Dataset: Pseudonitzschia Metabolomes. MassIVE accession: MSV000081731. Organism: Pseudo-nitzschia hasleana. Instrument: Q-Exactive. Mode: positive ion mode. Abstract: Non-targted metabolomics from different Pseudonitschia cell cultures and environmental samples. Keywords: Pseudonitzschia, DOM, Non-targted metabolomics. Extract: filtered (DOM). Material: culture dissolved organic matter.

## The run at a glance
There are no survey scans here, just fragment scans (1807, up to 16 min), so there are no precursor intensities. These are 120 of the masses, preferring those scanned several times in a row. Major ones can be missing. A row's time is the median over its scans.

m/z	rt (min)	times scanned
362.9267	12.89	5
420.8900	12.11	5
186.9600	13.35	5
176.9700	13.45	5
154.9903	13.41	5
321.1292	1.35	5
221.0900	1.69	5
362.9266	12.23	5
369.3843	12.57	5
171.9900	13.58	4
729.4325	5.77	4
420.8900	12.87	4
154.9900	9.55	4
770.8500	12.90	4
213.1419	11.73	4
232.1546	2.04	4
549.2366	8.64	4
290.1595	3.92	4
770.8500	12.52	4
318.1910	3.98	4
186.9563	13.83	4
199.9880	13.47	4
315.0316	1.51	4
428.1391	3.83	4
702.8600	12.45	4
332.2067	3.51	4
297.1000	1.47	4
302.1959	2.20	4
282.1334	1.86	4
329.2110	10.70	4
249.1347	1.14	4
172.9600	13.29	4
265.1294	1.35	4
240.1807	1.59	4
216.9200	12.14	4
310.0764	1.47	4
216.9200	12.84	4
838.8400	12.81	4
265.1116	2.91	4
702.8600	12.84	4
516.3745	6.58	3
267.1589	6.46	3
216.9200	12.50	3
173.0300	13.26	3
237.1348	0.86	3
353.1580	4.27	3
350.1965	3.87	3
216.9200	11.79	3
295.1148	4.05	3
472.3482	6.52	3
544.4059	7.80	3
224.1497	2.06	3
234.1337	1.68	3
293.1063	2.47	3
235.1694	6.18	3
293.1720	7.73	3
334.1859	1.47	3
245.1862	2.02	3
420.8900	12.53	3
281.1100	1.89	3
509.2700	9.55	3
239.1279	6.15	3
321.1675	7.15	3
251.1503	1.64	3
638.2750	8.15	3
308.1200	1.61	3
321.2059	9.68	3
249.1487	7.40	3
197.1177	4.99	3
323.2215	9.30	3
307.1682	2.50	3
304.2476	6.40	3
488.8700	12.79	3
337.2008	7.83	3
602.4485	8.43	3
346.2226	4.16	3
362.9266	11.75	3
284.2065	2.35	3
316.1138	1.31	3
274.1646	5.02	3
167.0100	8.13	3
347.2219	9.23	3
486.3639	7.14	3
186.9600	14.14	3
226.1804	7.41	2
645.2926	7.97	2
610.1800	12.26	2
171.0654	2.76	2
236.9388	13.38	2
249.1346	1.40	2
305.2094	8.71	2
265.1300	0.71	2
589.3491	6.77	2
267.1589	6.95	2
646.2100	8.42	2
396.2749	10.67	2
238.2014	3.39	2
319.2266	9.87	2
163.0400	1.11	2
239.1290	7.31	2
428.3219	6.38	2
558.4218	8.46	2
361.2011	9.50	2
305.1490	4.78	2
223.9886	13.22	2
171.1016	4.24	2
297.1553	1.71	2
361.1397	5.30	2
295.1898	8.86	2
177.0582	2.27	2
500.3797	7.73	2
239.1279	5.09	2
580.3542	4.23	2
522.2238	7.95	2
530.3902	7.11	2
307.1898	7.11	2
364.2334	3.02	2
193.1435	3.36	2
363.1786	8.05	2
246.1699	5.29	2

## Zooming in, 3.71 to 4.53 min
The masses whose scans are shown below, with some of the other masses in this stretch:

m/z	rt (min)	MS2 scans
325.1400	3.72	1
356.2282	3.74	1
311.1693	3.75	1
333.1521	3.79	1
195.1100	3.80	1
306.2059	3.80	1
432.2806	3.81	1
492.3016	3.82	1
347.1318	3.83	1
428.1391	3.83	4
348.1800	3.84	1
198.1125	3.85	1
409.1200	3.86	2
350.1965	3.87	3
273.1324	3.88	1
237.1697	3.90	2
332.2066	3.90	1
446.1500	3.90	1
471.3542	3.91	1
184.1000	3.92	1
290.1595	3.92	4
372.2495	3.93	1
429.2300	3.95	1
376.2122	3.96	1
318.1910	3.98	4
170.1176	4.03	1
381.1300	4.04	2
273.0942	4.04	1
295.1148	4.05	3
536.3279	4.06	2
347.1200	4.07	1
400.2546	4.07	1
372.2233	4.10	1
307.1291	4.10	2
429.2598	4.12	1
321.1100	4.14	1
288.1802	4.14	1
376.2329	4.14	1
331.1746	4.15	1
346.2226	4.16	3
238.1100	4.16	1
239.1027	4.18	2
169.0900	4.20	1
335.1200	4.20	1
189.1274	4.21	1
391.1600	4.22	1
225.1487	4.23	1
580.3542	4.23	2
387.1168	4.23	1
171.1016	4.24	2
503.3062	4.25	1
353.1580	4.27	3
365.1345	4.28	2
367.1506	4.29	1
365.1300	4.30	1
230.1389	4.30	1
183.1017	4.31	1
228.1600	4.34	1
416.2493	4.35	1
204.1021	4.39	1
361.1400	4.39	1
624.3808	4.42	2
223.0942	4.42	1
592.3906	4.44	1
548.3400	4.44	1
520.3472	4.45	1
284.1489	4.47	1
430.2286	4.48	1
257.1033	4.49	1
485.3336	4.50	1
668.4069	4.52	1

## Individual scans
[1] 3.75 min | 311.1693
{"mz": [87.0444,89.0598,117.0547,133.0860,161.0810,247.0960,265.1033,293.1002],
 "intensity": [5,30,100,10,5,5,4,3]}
[M+H]+ of C13H26O8; best candidate, uncertain: COC(=O)COCCOCCOCCOCCOCCO. Confidence 0.61. Likely class: Carboxylic acids and derivatives.
Peaks: m/z 161.0810 C7H13O4+ | m/z 133.0860 C6H13O3+ | m/z 117.0547 C5H9O3+ | m/z 89.0598 C4H9O2+ | m/z 87.0444 C4H7O2+
Ranked candidates for C13H26O8 [M+H]+: COC(=O)COCCOCCOCCOCCOCCO: 0.61 | other: 0.39

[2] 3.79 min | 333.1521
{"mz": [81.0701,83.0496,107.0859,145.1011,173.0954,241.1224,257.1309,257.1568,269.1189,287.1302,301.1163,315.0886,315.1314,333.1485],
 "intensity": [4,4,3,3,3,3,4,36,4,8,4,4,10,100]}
Elutes with scan 1, and the two masses fit one molecule, C13H26O8, as [M+H]+ there and [M+Na]+ here. Without that clue: By mass alone: 145.1011 C11H13+, 107.0859 C8H11+, 83.0496 C5H7O+, 81.0701 C6H9+. Ranked ion formulas (unconfirmed): C19H25O3S+, score 0.16.

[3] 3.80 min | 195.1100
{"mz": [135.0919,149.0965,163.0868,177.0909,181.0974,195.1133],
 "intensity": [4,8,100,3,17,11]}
Likely formula C10H14N2O2 ([M+H]+, ion C10H15N2O2+). Confidence 0.90.
Peaks: m/z 195.1133 C10H15N2O2+ precursor | m/z 181.0974 C9H13N2O2+ | m/z 163.0868 C9H11N2O+

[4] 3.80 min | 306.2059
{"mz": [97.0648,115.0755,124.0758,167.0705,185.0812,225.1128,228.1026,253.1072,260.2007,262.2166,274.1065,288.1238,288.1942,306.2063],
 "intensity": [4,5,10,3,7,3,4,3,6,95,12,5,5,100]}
Composition C18H28NO3+; not identified further. This scan alone may not settle the call. Confidence 0.94.
Peaks: m/z 306.2063 C18H28NO3+ precursor | m/z 262.2166 C17H28NO+ | m/z 260.2007 C17H26NO+ | m/z 124.0758 C7H10NO+ | m/z 115.0755 C6H11O2+ | m/z 97.0648 C6H9O+

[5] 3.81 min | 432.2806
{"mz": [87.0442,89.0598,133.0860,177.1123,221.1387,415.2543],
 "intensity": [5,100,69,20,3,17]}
Likely Nonaethylene glycol, OCCOCCOCCOCCOCCOCCOCCOCCOCCO (C18H38O10, [M+NH4]+). Confidence 0.88. Likely class: Organooxygen compounds.
Peaks: m/z 415.2543 C18H39O10+ | m/z 177.1123 C8H17O4+ | m/z 133.0860 C6H13O3+ | m/z 89.0598 C4H9O2+ | m/z 87.0442 C4H7O2+
Ranked candidates for C18H38O10 [M+NH4]+: Nonaethylene glycol, OCCOCCOCCOCCOCCOCCOCCOCCOCCO: 0.88 | other: 0.12

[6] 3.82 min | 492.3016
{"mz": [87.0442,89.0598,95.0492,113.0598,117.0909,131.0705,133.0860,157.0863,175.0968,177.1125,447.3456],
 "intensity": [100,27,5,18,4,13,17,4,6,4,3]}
[M+NH4]+ of C20H42O12; a weak lead is OCCOCCOCCOCCOCCOOCCOCCOCCOCCOCCO or something close to it. Confidence 0.52. Likely class: Organooxygen compounds.
Peaks: m/z 175.0968 C8H15O4+ | m/z 157.0863 C8H13O3+ | m/z 133.0860 C6H13O3+ | m/z 131.0705 C6H11O3+ | m/z 113.0598 C6H9O2+ | m/z 95.0492 C6H7O+ | m/z 89.0598 C4H9O2+ | m/z 87.0442 C4H7O2+
Ranked candidates for C20H42O12 [M+NH4]+: OCCOCCOCCOCCOCCOOCCOCCOCCOCCOCCO: 0.20 | other: 0.80

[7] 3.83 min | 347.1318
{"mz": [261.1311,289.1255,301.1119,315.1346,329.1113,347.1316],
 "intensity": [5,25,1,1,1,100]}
Likely formula C13H24O9 ([M+Na]+, ion C13H24NaO9+). This ion alone may not settle the call. Confidence 0.71.
Peaks: m/z 347.1316 C13H24NaO9+ precursor | m/z 289.1255 C11H22NaO7+ | m/z 261.1311 C10H22NaO6+

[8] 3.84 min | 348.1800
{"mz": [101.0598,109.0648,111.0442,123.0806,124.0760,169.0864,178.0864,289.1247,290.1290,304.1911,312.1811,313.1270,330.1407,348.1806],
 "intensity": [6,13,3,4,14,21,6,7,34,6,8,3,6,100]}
Likely formula C19H25NO5 ([M+H]+, ion C19H26NO5+). This scan alone may not settle the call. Confidence 0.74.
Peaks: m/z 348.1806 C19H26NO5+ precursor | m/z 304.1911 C18H26NO3+ | m/z 178.0864 C10H12NO2+ | m/z 169.0864 C9H13O3+ | m/z 124.0760 C7H10NO+ | m/z 123.0806 C8H11O+ | m/z 111.0442 C6H7O2+ | m/z 109.0648 C7H9O+ | m/z 101.0598 C5H9O2+

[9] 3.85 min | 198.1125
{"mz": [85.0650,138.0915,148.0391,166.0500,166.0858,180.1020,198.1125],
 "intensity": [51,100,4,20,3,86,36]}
Composition C10H16NO3+; not identified further. Confidence 1.00.
Peaks: m/z 198.1125 C10H16NO3+ precursor | m/z 180.1020 C10H14NO2+ | m/z 138.0915 C8H12NO+ | m/z 85.0650 C5H9O+

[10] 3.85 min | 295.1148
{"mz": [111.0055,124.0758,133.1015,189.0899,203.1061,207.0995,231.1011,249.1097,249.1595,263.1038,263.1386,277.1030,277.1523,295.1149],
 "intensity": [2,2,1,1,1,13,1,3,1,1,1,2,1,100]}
Likely formula C13H20O6 ([M+Na]+, ion C13H20NaO6+). Confidence 0.88.
Peaks: m/z 295.1149 C13H20NaO6+ precursor | m/z 249.1097 C12H18NaO4+ | m/z 207.0995 C10H16NaO3+ | m/z 203.1061 C13H15O2+ | m/z 133.1015 C10H13+ | m/z 111.0055 C3H4NaO3+

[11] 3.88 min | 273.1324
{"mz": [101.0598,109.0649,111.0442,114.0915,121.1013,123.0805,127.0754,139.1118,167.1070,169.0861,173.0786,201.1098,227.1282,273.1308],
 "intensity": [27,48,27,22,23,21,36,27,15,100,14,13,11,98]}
Precursor loses CH2O2 to 227.1282, C6H10O4 to 127.0754. By mass alone: 167.1070 C10H15O2+, 139.1118 C9H15O+, 127.0754 C7H11O2+, 123.0805 C8H11O+, 121.1013 C9H13+, 114.0915 C6H12NO+, 111.0442 C6H7O2+, 109.0649 C7H9O+, 101.0598 C5H9O2+.

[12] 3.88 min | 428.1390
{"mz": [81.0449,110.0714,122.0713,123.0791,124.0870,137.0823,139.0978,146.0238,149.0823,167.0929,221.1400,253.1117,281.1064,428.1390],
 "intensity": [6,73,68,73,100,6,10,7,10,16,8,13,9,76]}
Ranked ion formulas (unconfirmed): C20H22N5O4S+, score 0.69. The first would be C20H21N5O4S as [M+H]+. If C20H22N5O4S+: fragment formulas: 281.1064 C12H17N4O2S+, 253.1117 C11H17N4OS+, 167.0929 C7H11N4O+, 149.0823 C7H9N4+, 139.0978 C6H11N4+, 137.0823 C6H9N4+, 124.0870 C6H10N3+, 122.0713 C6H8N3+, 110.0714 C5H8N3+, 81.0449 C4H5N2+.

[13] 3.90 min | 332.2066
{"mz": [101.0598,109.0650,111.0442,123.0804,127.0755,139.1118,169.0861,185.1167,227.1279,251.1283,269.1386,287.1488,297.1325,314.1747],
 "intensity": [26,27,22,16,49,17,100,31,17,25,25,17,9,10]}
Precursor loses C2H7N to 287.1488. Ranked ion formulas (unconfirmed): C16H30NO6+, score 0.80. If C16H30NO6+: peaks explained: 287.1488 C14H23O6+, 269.1386 C14H21O5+, 251.1283 C14H19O4+, 227.1279 C12H19O4+, 185.1167 C10H17O3+, 169.0861 C9H13O3+, 139.1118 C9H15O+, 127.0755 C7H11O2+, 123.0804 C8H11O+, 111.0442 C6H7O2+, 109.0650 C7H9O+, 101.0598 C5H9O2+.

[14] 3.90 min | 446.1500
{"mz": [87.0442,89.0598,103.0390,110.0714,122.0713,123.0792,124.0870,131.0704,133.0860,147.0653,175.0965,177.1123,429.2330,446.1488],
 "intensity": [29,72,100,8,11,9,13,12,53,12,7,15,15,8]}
By mass alone: 147.0653 C6H11O4+, 133.0860 C6H13O3+, 131.0704 C6H11O3+, 124.0870 C6H10N3+, 122.0713 C6H8N3+, 110.0714 C5H8N3+, 103.0390 C4H7O3+, 89.0598 C4H9O2+, 87.0442 C4H7O2+. Commonly read as 133.0860 (polyethylene glycol unit), 89.0598 (polyethylene glycol unit), though other structures fit. Ranked ion formulas (unconfirmed): C20H24N5O5S+, score 0.24.

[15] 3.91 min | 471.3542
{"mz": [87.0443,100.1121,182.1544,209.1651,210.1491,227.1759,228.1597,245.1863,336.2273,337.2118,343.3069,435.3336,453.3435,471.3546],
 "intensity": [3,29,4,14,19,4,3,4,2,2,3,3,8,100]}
[M+H]+ of C24H46N4O5; a weak lead is NCCCCCCNC(=O)CCCCC(=O)NCCCCCCNC(=O)CCCCC(=O)O or something close to it. Confidence 0.52.
Peaks: m/z 471.3546 C24H47N4O5+ precursor | m/z 453.3435 C24H45N4O4+ | m/z 435.3336 C24H43N4O3+ | m/z 343.3069 C18H39N4O2+ | m/z 245.1863 C12H25N2O3+ | m/z 228.1597 C12H22NO3+ | m/z 227.1759 C12H23N2O2+ | m/z 210.1491 C12H20NO2+ | m/z 209.1651 C12H21N2O+ | m/z 182.1544 C11H20NO+ | m/z 100.1121 C6H14N+ | m/z 87.0443 C4H7O2+
Ranked candidates for C24H46N4O5 [M+H]+: NCCCCCCNC(=O)CCCCC(=O)NCCCCCCNC(=O)CCCCC(=O)O: 0.40 | other: 0.60

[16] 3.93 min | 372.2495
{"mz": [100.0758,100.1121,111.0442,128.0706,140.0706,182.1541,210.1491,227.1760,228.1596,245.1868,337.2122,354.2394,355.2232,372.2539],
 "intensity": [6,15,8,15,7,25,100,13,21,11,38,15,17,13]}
Likely formula C18H33N3O5 ([M+H]+, ion C18H34N3O5+). Confidence 0.76. Likely class: Fatty Acyls.
Peaks: m/z 372.2539 C18H34N3O5+ precursor | m/z 355.2232 C18H31N2O5+ | m/z 354.2394 C18H32N3O4+ | m/z 337.2122 C18H29N2O4+ | m/z 245.1868 C12H25N2O3+ | m/z 228.1596 C12H22NO3+ | m/z 227.1760 C12H23N2O2+ | m/z 210.1491 C12H20NO2+ | m/z 182.1541 C11H20NO+ | m/z 140.0706 C7H10NO2+ | m/z 128.0706 C6H10NO2+ | m/z 111.0442 C6H7O2+ | m/z 100.1121 C6H14N+ | m/z 100.0758 C5H10NO+

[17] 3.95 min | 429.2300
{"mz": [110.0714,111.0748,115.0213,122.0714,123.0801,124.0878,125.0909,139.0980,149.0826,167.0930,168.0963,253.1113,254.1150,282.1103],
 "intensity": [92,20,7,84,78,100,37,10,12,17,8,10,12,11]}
By mass alone: 167.0930 C7H11N4O+, 149.0826 C7H9N4+, 139.0980 C6H11N4+, 123.0801 C8H11O+, 122.0714 C6H8N3+, 110.0714 C5H8N3+. Commonly read as 110.0714 (histidine immonium), though other structures fit.

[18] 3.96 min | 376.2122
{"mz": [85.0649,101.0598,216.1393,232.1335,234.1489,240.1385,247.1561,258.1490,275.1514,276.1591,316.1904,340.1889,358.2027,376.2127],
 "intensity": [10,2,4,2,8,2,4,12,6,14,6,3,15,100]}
Composition C21H30NO5+; not identified further. Confidence 0.97.
Peaks: m/z 376.2127 C21H30NO5+ precursor | m/z 358.2027 C21H28NO4+ | m/z 316.1904 C19H26NO3+ | m/z 276.1591 C16H22NO3+ | m/z 275.1514 C16H21NO3+• | m/z 258.1490 C16H20NO2+ | m/z 247.1561 C15H21NO2+• | m/z 240.1385 C16H18NO+ | m/z 234.1489 C14H20NO2+ | m/z 232.1335 C14H18NO2+ | m/z 216.1393 C14H18NO+ | m/z 101.0598 C5H9O2+ | m/z 85.0649 C5H9O+

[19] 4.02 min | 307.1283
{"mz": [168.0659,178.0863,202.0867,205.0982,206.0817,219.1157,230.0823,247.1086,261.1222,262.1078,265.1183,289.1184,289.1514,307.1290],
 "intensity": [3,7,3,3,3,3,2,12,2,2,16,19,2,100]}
Likely formula C15H18N2O5 ([M+H]+, ion C15H19N2O5+). Confidence 0.87.
Peaks: m/z 307.1290 C15H19N2O5+ precursor | m/z 289.1184 C15H17N2O4+ | m/z 265.1183 C13H17N2O4+ | m/z 262.1078 C14H16NO4+ | m/z 247.1086 C13H15N2O3+ | m/z 230.0823 C13H12NO3+ | m/z 206.0817 C11H12NO3+ | m/z 205.0982 C11H13N2O2+ | m/z 202.0867 C12H12NO2+ | m/z 178.0863 C10H12NO2+ | m/z 168.0659 C8H10NO3+

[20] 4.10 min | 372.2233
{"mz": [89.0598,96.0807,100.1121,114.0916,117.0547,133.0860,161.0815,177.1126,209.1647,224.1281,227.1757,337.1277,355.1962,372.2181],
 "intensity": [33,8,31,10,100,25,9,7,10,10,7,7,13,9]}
Composition C15H34NO9+; not identified further. Confidence 1.00. Likely class: Carboxylic acids and derivatives.
Peaks: m/z 355.1962 C15H31O9+ | m/z 224.1281 C12H18NO3+ | m/z 177.1126 C8H17O4+ | m/z 161.0815 C7H13O4+ | m/z 133.0860 C6H13O3+ | m/z 117.0547 C5H9O3+ | m/z 89.0598 C4H9O2+

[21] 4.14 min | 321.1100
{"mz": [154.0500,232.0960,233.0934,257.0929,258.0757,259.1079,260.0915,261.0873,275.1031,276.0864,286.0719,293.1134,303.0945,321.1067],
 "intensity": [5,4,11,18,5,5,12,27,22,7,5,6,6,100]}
Composition C15H17N2O6+; not identified further. Confidence 0.98.
Peaks: m/z 321.1067 C15H17N2O6+ precursor | m/z 293.1134 C14H17N2O5+ | m/z 286.0719 C15H12NO5+ | m/z 276.0864 C14H14NO5+ | m/z 275.1031 C14H15N2O4+ | m/z 261.0873 C13H13N2O4+ | m/z 260.0915 C14H14NO4+ | m/z 259.1079 C14H15N2O3+ | m/z 258.0757 C14H12NO4+ | m/z 257.0929 C14H13N2O3+ | m/z 154.0500 C7H8NO3+

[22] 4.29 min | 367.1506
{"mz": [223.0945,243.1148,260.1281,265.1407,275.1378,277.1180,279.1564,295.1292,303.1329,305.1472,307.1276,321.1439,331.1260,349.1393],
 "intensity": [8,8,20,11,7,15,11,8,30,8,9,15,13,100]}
Likely formula C17H22N2O7 ([M+H]+, ion C17H23N2O7+). Confidence 0.71.
Peaks: m/z 349.1393 C17H21N2O6+ | m/z 321.1439 C16H21N2O5+ | m/z 295.1292 C14H19N2O5+ | m/z 277.1180 C14H17N2O4+ | m/z 260.1281 C15H18NO3+

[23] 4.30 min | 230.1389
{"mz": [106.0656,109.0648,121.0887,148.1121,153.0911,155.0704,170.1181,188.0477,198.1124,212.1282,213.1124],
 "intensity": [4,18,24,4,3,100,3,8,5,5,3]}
Composition C11H20NO4+; not identified further. Confidence 1.00.
Peaks: m/z 212.1282 C11H18NO3+ | m/z 198.1124 C10H16NO3+ | m/z 155.0704 C8H11O3+ | m/z 109.0648 C7H9O+

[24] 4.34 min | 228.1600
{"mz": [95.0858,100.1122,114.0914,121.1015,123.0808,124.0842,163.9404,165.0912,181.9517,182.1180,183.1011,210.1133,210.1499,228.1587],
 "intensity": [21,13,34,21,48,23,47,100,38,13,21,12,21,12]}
Composition C12H22NO3+; not identified further. Confidence 0.91.
Peaks: m/z 228.1587 C12H22NO3+ precursor | m/z 210.1499 C12H20NO2+ | m/z 183.1011 C10H15O3+ | m/z 182.1180 C10H16NO2+ | m/z 165.0912 C10H13O2+ | m/z 123.0808 C8H11O+ | m/z 121.1015 C9H13+ | m/z 114.0914 C6H12NO+ | m/z 100.1122 C6H14N+ | m/z 95.0858 C7H11+

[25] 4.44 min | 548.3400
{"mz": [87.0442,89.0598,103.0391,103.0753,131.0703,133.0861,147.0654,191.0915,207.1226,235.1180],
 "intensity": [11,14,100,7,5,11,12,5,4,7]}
By mass alone: 147.0654 C6H11O4+, 133.0861 C6H13O3+, 103.0753 C5H11O2+, 103.0391 C4H7O3+, 89.0598 C4H9O2+, 87.0442 C4H7O2+.

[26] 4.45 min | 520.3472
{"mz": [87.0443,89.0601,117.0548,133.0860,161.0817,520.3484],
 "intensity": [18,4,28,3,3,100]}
Likely formula C25H47N5O5 ([M+Na]+, ion C25H47N5NaO5+). This ion alone may not settle the call. Confidence 0.85.
Peaks: m/z 520.3484 C25H47N5NaO5+ precursor | m/z 117.0548 C5H9O3+ | m/z 87.0443 C4H7O2+

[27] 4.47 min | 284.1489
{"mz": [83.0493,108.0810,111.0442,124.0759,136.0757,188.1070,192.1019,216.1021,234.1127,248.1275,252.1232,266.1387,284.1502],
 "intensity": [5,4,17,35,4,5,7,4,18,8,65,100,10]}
Best ion formula, uncertain: C14H22NO5+. Confidence 0.53.
Peaks: m/z 284.1502 C14H22NO5+ precursor | m/z 266.1387 C14H20NO4+ | m/z 252.1232 C13H18NO4+ | m/z 248.1275 C14H18NO3+ | m/z 234.1127 C13H16NO3+ | m/z 192.1019 C11H14NO2+ | m/z 188.1070 C12H14NO+ | m/z 136.0757 C8H10NO+ | m/z 124.0759 C7H10NO+ | m/z 111.0442 C6H7O2+ | m/z 83.0493 C5H7O+

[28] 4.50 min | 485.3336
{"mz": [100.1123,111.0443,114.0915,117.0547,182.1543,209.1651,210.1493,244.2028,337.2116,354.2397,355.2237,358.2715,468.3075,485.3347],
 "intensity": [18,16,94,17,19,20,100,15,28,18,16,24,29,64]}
Likely formula C24H44N4O6 ([M+H]+, ion C24H45N4O6+). Confidence 0.97. Likely class: Fatty Acyls.
Peaks: m/z 485.3347 C24H45N4O6+ precursor | m/z 468.3075 C24H42N3O6+ | m/z 355.2237 C18H31N2O5+ | m/z 354.2397 C18H32N3O4+ | m/z 337.2116 C18H29N2O4+ | m/z 244.2028 C12H26N3O2+ | m/z 210.1493 C12H20NO2+ | m/z 209.1651 C12H21N2O+ | m/z 182.1543 C11H20NO+ | m/z 117.0547 C5H9O3+ | m/z 114.0915 C6H12NO+ | m/z 111.0443 C6H7O2+ | m/z 100.1123 C6H14N+

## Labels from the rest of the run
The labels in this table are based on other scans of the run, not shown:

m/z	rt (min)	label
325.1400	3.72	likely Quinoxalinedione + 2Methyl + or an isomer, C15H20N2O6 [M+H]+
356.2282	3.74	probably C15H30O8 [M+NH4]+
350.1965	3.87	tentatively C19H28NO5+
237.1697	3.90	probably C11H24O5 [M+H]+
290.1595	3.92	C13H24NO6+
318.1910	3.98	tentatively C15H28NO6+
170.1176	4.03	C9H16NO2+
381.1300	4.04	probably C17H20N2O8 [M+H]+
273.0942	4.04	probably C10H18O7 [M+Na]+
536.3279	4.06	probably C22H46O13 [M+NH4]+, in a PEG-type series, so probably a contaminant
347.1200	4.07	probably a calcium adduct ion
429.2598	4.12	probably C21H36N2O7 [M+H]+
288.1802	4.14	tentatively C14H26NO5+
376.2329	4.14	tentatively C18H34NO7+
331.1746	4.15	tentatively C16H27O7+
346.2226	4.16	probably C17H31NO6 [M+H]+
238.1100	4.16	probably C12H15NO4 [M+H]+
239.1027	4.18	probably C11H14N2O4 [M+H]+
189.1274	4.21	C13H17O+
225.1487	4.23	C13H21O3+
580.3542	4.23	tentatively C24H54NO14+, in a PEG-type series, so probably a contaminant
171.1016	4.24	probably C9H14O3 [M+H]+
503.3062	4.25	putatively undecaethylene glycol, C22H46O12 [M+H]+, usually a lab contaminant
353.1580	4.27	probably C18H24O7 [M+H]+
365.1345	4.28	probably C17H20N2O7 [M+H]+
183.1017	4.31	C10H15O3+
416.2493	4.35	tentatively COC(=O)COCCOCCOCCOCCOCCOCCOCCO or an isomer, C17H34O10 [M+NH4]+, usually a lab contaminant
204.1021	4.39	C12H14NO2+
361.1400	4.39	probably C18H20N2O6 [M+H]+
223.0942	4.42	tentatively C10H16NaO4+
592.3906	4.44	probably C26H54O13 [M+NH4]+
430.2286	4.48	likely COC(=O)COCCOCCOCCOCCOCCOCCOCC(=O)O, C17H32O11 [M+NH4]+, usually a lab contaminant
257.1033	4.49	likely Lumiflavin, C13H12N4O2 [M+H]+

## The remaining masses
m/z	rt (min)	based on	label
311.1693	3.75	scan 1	tentatively COC(=O)COCCOCCOCCOCCOCCO, C13H26O8 [M+H]+, usually a lab contaminant
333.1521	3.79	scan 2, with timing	probably [M+Na]+ of the molecule that gives 311.1693 (tentatively COC(=O)COCCOCCOCCOCCOCCO), usually a lab contaminant
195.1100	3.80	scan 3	probably C10H14N2O2 [M+H]+
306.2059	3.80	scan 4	probably C18H28NO3+
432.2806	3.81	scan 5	likely Nonaethylene glycol, C18H38O10 [M+NH4]+, usually a lab contaminant
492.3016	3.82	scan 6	tentatively OCCOCCOCCOCCOCCOOCCOCCOCCOCCOCCO or an isomer, C20H42O12 [M+NH4]+, usually a lab contaminant
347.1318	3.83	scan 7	probably C13H24O9 [M+Na]+
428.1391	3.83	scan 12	no label
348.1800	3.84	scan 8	probably C19H25NO5 [M+H]+
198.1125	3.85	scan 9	C10H16NO3+
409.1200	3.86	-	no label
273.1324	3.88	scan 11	no label
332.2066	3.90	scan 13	no label
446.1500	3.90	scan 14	no label
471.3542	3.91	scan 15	tentatively NCCCCCCNC(=O)CCCCC(=O)NCCCCCCNC(=O)CCCCC(=O)O or an isomer, C24H46N4O5 [M+H]+, usually a lab contaminant
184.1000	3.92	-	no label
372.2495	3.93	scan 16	probably C18H33N3O5 [M+H]+
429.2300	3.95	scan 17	no label
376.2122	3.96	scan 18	C21H30NO5+
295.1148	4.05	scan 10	probably C13H20O6 [M+Na]+
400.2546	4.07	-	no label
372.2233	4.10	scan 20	C15H34NO9+, in a PEG-type series, so probably a contaminant
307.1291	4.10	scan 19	probably C15H18N2O5 [M+H]+
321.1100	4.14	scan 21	C15H17N2O6+
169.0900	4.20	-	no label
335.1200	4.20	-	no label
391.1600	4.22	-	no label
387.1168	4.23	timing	probably [M+Na]+ of the molecule that gives 365.1345 (C17H20N2O7)
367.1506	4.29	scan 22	probably C17H22N2O7 [M+H]+
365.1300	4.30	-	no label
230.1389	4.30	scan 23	C11H20NO4+
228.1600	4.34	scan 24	C12H22NO3+
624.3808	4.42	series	likely a PEG-type polymer or detergent, one of a series with steps of C2H4O
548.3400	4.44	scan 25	no label
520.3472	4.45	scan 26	probably C25H47N5O5 [M+Na]+
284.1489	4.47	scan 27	tentatively C14H22NO5+
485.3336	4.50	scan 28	probably C24H44N4O6 [M+H]+
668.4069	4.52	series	likely a PEG-type polymer or detergent, one of a series with steps of C2H4O

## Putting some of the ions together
- At 3.75 min, 2 masses probably come from one molecule, tentatively COC(=O)COCCOCCOCCOCCOCCO (C13H26O8), usually a lab contaminant: 311.1693 [M+H]+ and 333.1521 [M+Na]+.
- At 4.28 min, 2 masses probably come from one molecule, C17H20N2O7: 365.1345 [M+H]+ and 387.1168 [M+Na]+.